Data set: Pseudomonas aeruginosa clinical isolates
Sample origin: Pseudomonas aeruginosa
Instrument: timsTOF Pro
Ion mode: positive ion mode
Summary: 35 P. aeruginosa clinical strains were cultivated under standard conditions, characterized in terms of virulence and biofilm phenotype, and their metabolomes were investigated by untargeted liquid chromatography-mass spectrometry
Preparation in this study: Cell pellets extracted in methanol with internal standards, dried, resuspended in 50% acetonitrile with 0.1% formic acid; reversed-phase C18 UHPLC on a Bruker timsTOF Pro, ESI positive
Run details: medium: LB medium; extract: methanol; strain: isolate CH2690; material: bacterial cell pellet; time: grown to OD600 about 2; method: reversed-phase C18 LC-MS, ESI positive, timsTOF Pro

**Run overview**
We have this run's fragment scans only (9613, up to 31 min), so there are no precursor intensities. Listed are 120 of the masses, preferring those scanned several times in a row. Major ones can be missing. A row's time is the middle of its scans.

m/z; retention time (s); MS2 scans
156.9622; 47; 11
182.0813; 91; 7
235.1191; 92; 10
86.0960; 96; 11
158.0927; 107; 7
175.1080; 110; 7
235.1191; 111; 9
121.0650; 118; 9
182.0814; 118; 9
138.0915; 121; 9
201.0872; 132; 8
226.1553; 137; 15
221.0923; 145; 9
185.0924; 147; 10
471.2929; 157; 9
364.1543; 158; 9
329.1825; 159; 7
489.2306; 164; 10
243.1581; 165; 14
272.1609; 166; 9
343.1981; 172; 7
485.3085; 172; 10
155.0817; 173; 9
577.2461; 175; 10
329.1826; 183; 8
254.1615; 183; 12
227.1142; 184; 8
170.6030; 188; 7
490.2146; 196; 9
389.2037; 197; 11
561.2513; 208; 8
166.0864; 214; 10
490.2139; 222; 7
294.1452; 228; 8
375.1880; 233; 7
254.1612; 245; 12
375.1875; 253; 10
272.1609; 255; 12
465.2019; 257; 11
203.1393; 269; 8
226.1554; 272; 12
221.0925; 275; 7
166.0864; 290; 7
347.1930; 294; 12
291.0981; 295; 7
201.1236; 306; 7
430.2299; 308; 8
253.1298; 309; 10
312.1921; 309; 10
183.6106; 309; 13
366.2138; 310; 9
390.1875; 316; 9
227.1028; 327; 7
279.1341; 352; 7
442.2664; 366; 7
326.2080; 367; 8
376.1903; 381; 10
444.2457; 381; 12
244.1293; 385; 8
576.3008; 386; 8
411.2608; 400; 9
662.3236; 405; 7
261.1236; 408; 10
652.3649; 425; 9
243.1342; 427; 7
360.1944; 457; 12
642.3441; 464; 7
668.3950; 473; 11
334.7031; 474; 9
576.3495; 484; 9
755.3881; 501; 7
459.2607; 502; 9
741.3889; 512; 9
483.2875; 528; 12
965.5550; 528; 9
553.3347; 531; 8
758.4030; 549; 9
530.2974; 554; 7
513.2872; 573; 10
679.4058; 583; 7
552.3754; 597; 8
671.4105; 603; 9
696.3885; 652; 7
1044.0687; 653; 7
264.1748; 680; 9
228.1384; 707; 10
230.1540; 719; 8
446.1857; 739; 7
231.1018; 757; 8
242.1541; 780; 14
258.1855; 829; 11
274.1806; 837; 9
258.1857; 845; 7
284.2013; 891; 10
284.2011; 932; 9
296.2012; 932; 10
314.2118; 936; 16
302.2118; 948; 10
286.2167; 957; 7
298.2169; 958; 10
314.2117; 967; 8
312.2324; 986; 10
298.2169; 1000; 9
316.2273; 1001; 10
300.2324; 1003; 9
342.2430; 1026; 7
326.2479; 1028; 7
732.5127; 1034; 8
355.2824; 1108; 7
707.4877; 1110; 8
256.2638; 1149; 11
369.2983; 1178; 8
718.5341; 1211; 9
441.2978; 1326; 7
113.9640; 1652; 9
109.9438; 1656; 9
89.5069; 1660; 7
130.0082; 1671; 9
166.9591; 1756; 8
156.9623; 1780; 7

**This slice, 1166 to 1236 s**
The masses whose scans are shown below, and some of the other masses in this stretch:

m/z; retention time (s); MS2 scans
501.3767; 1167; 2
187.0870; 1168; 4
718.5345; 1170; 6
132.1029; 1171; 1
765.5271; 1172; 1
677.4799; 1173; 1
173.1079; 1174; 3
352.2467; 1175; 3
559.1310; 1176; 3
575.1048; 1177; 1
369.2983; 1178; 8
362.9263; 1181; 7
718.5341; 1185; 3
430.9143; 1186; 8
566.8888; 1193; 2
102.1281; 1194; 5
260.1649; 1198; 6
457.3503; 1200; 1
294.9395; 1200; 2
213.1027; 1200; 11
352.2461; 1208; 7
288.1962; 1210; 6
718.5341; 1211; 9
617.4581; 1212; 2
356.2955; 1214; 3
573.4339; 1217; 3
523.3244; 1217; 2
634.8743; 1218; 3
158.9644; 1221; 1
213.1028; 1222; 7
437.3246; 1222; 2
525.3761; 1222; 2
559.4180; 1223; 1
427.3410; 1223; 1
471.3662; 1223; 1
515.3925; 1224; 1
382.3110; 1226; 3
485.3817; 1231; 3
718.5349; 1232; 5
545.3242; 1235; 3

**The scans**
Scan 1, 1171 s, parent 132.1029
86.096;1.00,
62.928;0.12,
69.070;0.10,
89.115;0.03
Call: By mass alone: 86.096 C5H12N+, 69.070 C5H9+. Commonly read as 86.096 (leucine or isoleucine immonium), though other structures fit.

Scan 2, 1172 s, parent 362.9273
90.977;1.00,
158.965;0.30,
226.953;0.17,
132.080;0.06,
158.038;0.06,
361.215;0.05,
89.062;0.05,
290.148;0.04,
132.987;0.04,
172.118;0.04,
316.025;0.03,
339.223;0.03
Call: Reads as salt cluster ion.

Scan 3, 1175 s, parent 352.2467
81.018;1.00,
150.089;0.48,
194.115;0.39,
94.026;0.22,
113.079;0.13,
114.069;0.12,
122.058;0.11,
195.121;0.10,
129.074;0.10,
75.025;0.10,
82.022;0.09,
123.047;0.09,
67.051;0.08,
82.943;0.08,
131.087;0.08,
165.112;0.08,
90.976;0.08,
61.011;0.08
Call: Ion C18H35NNaO4+, likely [M+Na]+ of C18H35NO4; structure open. A better scan would help confirm this.
Structure candidates for C18H35NO4 [M+Na]+, most likely first: CCCCCCCCC1OOC(CCCCCCCC(N)=O)O1 (in silico), p=0.12 | none of these, p=0.88
Assigned peaks: m/z 194.115 C9H17NNaO2+ (loss of C9H18O2) | m/z 165.112 C7H17O4+ (loss of C11H18NNa) | m/z 150.089 C7H13NNaO+ | m/z 122.058 C5H9NNaO+ | m/z 94.026 C3H5NNaO+

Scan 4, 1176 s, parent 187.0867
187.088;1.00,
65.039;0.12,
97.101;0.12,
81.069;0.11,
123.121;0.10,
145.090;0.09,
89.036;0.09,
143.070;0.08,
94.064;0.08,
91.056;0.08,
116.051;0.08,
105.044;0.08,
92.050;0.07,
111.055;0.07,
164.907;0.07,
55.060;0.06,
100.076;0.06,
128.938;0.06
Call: Ion C11H11N2O+, likely [M+H]+ of C11H10N2O; structure open.

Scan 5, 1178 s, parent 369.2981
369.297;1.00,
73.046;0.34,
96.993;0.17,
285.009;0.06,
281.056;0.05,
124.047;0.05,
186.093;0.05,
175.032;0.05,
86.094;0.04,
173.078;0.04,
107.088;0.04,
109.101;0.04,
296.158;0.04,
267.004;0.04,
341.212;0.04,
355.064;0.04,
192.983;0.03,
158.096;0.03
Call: By mass alone: 158.096 C11H12N+, 109.101 C8H13+.

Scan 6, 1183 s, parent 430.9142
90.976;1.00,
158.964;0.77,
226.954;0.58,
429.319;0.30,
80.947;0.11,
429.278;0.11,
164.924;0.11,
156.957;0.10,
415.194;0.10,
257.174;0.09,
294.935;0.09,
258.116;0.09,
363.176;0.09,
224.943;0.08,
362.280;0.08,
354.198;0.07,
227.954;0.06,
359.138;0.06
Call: Reads as salt cluster ion.

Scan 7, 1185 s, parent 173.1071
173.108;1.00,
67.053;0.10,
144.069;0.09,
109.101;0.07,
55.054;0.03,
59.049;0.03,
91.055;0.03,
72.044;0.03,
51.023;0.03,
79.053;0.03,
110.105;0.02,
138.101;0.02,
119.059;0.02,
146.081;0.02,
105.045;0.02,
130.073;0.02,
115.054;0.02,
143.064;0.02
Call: Tentative composition C11H13N2+.

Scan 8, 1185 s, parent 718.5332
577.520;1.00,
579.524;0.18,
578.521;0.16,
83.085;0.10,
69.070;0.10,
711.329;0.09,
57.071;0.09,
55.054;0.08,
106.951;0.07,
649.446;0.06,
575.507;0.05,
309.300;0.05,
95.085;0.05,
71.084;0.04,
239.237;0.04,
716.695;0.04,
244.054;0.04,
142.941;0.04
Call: By mass alone: 69.070 C5H9+, 55.054 C4H7+.

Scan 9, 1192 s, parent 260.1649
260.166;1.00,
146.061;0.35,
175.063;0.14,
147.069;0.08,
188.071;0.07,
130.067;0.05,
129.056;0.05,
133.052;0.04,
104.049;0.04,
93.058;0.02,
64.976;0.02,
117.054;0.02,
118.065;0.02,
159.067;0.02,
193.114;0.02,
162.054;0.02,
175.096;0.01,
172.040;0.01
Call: Tentatively 2-heptyl-3-hydroxy-4(1H)-Quinolone, CCCCCCCc1nc2ccccc2c(O)c1O (C16H21NO2, [M+H]+). A better scan would help confirm this.
Structure candidates for C16H21NO2 [M+H]+, most likely first: 2-heptyl-3-hydroxy-4(1H)-Quinolone, CCCCCCCc1nc2ccccc2c(O)c1O, p=0.52 | none of these, p=0.48
Assigned peaks: m/z 260.166 C16H22NO2+ (precursor) | m/z 188.071 C11H10NO2+ (loss of C5H12) | m/z 175.063 C10H9NO2+• | m/z 146.061 C9H8NO+ (loss of C7H14O) | m/z 133.052 C8H7NO+• | m/z 118.065 C8H8N+ (loss of C8H14O2) | m/z 104.049 C7H6N+ (loss of C9H16O2)

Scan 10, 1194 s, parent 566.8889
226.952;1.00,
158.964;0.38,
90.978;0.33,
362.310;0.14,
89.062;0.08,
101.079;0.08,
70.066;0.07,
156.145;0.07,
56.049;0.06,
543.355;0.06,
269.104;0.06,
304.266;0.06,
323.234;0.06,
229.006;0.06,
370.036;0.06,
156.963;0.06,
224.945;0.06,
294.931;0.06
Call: Reads as salt cluster ion. A better scan would help confirm this.

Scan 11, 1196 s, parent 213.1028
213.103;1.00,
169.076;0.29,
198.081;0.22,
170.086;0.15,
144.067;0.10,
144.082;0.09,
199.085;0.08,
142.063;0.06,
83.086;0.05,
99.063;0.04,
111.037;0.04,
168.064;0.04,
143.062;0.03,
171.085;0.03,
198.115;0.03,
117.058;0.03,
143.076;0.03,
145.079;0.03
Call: Composition C13H13N2O+; not identified further. A better scan would help confirm this.

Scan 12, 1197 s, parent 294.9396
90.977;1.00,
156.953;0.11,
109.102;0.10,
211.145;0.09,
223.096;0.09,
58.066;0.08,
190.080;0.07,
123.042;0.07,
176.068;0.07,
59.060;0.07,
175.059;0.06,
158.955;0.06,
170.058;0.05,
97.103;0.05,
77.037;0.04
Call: By mass alone: 59.060 C2H7N2+, 58.066 C3H8N+.

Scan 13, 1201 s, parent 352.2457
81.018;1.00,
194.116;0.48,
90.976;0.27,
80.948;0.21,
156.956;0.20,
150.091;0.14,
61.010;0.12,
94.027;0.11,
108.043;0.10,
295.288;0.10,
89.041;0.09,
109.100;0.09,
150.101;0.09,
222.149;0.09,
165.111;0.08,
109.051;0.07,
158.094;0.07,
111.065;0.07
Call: Tentative composition C18H35NNaO4+.
Structure candidates for C18H35NO4 [M+Na]+, most likely first: CCCCCCCCC1OOC(CCCCCCCC(N)=O)O1 (in silico), p=0.14 | none of these, p=0.86
Assigned peaks: m/z 194.116 C9H17NNaO2+ (loss of C9H18O2) | m/z 150.091 C9H12NO+ | m/z 108.043 C4H7NNaO+ | m/z 94.027 C3H5NNaO+

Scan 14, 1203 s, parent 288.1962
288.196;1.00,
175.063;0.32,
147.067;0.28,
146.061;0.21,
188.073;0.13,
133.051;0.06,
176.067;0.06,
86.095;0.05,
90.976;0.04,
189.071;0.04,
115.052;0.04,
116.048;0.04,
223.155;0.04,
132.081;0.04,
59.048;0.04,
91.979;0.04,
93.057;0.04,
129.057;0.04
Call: Composition C18H26NO2+; not identified further. A better scan would help confirm this.
Assigned peaks: m/z 288.196 C18H26NO2+ (precursor) | m/z 175.063 C10H9NO2+• | m/z 147.067 C9H9NO+• | m/z 146.061 C9H8NO+ (loss of C9H18O) | m/z 132.081 C9H10N+ (loss of C9H16O2) | m/z 129.057 C9H7N+• | m/z 93.057 C6H7N+•

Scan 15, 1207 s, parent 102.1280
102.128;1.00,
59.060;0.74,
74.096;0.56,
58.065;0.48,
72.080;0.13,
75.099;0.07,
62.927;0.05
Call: Composition C6H16N+; not identified further. Class: Organonitrogen compounds.
Assigned peaks: m/z 102.128 C6H16N+ (precursor) | m/z 74.096 C4H12N+ (loss of C2H4) | m/z 72.080 C4H10N+ (loss of C2H6) | m/z 58.065 C3H8N+ (loss of C3H8)

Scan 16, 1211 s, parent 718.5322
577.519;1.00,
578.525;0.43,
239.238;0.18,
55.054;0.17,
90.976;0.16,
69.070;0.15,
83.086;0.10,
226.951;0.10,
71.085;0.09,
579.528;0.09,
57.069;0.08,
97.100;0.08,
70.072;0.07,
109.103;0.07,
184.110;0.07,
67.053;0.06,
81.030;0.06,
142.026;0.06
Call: Tentative composition C35H76NO13+. The call may need more than this one scan. Some main peaks are unassigned, so the spectrum may be mixed.

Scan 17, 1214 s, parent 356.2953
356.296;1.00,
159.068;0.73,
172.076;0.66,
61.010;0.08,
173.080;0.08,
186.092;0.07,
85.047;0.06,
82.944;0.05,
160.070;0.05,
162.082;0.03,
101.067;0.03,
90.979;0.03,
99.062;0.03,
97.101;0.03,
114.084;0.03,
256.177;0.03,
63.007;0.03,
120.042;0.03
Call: Candidate ion formulas, none certain: C24H38NO+, score 0.82. The first would be C24H37NO as [M+H]+. Assuming C24H38NO+: fragments: 186.092 C12H12NO+, 172.076 C11H10NO+.

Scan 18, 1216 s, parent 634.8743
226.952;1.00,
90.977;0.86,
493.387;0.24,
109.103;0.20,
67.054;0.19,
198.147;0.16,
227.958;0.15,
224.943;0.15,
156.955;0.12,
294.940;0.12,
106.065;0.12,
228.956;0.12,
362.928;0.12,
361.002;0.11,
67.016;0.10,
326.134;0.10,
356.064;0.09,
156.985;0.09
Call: Reads as salt cluster ion. A better scan would help confirm this.

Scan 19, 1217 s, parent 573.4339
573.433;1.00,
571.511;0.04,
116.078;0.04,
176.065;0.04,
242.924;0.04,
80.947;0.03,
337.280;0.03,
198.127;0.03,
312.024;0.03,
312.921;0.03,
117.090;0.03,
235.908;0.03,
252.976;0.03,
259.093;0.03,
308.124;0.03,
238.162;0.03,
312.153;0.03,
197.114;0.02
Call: Tentative composition C30H62NaO8+. Another ion of the same compound would help confirm this.

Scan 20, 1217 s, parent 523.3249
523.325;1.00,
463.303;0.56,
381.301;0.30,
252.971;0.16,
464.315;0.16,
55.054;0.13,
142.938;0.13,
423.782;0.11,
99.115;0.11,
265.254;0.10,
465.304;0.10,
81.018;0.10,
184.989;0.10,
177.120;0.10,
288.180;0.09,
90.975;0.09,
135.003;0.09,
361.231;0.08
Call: Tentative composition C27H48NaO8+.

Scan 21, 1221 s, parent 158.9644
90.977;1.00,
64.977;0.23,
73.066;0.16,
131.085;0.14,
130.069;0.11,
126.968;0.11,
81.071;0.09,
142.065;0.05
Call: Reads as salt cluster ion. A better scan would help confirm this.

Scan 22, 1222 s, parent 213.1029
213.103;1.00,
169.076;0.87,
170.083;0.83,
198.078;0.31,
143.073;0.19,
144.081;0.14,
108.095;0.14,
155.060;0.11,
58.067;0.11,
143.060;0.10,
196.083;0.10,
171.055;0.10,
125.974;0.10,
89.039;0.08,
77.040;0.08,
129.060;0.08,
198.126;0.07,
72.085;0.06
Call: Likely Harmine, COc1ccc2c(c1)[nH]c1c(C)nccc12 (C13H12N2O, [M+H]+).
Structure candidates for C13H12N2O [M+H]+, most likely first: Harmine, COc1ccc2c(c1)[nH]c1c(C)nccc12, p=0.83 | none of these, p=0.17
Assigned peaks: m/z 213.103 C13H13N2O+ (precursor) | m/z 198.078 C12H10N2O+• | m/z 171.055 C10H7N2O+ (loss of C3H6) | m/z 169.076 C11H9N2+ (loss of C2H4O) | m/z 155.060 C10H7N2+ (loss of C3H6O) | m/z 144.081 C10H10N+ (loss of C3H3NO) | m/z 143.073 C10H9N+• | m/z 143.060 C9H7N2+ (loss of C4H6O) | m/z 89.039 C7H5+ (loss of C6H8N2O) | m/z 77.040 C6H5+ phenyl

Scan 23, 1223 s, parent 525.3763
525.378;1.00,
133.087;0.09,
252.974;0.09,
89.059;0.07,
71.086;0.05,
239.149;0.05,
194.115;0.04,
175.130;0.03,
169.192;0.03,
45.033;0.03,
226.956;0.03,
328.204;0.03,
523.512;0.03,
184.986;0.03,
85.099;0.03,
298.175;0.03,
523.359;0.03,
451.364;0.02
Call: Tentative composition C30H53O7+. A better scan would help confirm this.

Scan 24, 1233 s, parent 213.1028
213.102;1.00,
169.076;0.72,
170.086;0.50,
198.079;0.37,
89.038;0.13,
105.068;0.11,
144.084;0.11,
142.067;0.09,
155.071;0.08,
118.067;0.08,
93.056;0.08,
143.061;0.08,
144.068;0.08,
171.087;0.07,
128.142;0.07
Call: Tentatively Harmine, COc1ccc2c(c1)[nH]c1c(C)nccc12 or a related isomer (C13H12N2O, [M+H]+). A better scan would help confirm this.
Structure candidates for C13H12N2O [M+H]+, most likely first: Harmine, COc1ccc2c(c1)[nH]c1c(C)nccc12, p=0.39 | 6-Methoxyharman, COc1ccc2[nH]c3c(C)nccc3c2c1, p=0.09 | none of these, p=0.52
Assigned peaks: m/z 213.102 C13H13N2O+ (precursor) | m/z 198.079 C12H10N2O+• | m/z 169.076 C11H9N2+ (loss of C2H4O) | m/z 144.068 C9H8N2+• | m/z 143.061 C9H7N2+ (loss of C4H6O) | m/z 93.056 C6H7N+• | m/z 89.038 C7H5+ (loss of C6H8N2O)

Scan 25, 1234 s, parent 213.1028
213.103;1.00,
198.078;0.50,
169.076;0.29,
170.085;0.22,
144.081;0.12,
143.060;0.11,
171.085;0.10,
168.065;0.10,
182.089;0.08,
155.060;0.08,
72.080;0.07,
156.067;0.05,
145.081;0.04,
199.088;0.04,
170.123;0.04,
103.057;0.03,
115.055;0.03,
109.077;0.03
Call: Composition C13H13N2O+; not identified further. A better scan would help confirm this.

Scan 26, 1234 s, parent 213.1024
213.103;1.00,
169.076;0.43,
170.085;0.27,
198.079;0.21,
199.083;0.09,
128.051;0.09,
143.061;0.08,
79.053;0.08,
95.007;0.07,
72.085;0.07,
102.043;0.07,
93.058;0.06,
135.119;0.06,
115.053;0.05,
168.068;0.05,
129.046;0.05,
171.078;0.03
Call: Tentatively Harmine, COc1ccc2c(c1)[nH]c1c(C)nccc12 or a related isomer (C13H12N2O, [M+H]+).
Structure candidates for C13H12N2O [M+H]+, most likely first: Harmine, COc1ccc2c(c1)[nH]c1c(C)nccc12, p=0.43 | 6-Methoxyharman, COc1ccc2[nH]c3c(C)nccc3c2c1, p=0.10 | none of these, p=0.47
Assigned peaks: m/z 213.103 C13H13N2O+ (precursor) | m/z 198.079 C12H10N2O+• | m/z 170.085 C11H10N2+• | m/z 169.076 C11H9N2+ (loss of C2H4O) | m/z 168.068 C11H8N2+• | m/z 143.061 C9H7N2+ (loss of C4H6O)

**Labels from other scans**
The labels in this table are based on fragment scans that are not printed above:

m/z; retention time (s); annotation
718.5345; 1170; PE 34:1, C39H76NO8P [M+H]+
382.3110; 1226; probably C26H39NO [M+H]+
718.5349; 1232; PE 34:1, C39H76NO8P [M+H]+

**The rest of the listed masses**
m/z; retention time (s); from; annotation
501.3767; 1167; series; probably a PEG-type polymer or detergent, one of a series with steps of C2H4O
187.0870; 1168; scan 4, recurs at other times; probably C11H10N2O [M+H]+ (perhaps background, or a peak's tail)
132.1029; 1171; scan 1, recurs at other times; unknown (perhaps background, or a peak's tail)
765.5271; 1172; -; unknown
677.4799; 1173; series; probably a PEG-type polymer or detergent, one of a series with steps of C2H4O
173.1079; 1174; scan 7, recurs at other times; tentatively C11H13N2+ (perhaps background, or a peak's tail)
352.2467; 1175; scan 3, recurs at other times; probably C18H35NO4 [M+Na]+ (perhaps background, or a peak's tail)
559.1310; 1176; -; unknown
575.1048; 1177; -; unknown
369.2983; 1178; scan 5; unknown
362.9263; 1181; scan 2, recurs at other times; probably a salt cluster ion (perhaps background, or a peak's tail)
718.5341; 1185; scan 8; unknown
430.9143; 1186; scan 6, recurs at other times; probably a salt cluster ion (perhaps background, or a peak's tail)
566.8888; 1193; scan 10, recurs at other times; probably a salt cluster ion (perhaps background, or a peak's tail)
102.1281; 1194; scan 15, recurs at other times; C6H16N+ (perhaps background, or a peak's tail)
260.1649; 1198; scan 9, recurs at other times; tentatively 2-heptyl-3-hydroxy-4(1H)-Quinolone, C16H21NO2 [M+H]+ (perhaps background, or a peak's tail)
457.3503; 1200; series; probably a PEG-type polymer or detergent, one of a series with steps of C2H4O
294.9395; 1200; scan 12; unknown
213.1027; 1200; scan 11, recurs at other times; probably C13H13N2O+ (perhaps background, or a peak's tail)
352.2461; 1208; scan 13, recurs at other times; tentatively C18H35NNaO4+ (perhaps background, or a peak's tail)
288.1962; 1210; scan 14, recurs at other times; probably C18H26NO2+ (perhaps background, or a peak's tail)
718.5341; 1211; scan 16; tentatively C35H76NO13+ (the spectrum may be mixed)
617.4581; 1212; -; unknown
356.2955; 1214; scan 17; unknown
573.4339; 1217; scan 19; tentatively C30H62NaO8+
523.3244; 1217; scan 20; tentatively C27H48NaO8+
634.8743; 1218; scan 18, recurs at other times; probably a salt cluster ion (perhaps background, or a peak's tail)
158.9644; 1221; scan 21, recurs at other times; probably a salt cluster ion (perhaps background, or a peak's tail)
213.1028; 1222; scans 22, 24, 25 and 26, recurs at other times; likely Harmine, C13H12N2O [M+H]+ (perhaps background, or a peak's tail)
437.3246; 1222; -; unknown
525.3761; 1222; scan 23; tentatively C30H53O7+
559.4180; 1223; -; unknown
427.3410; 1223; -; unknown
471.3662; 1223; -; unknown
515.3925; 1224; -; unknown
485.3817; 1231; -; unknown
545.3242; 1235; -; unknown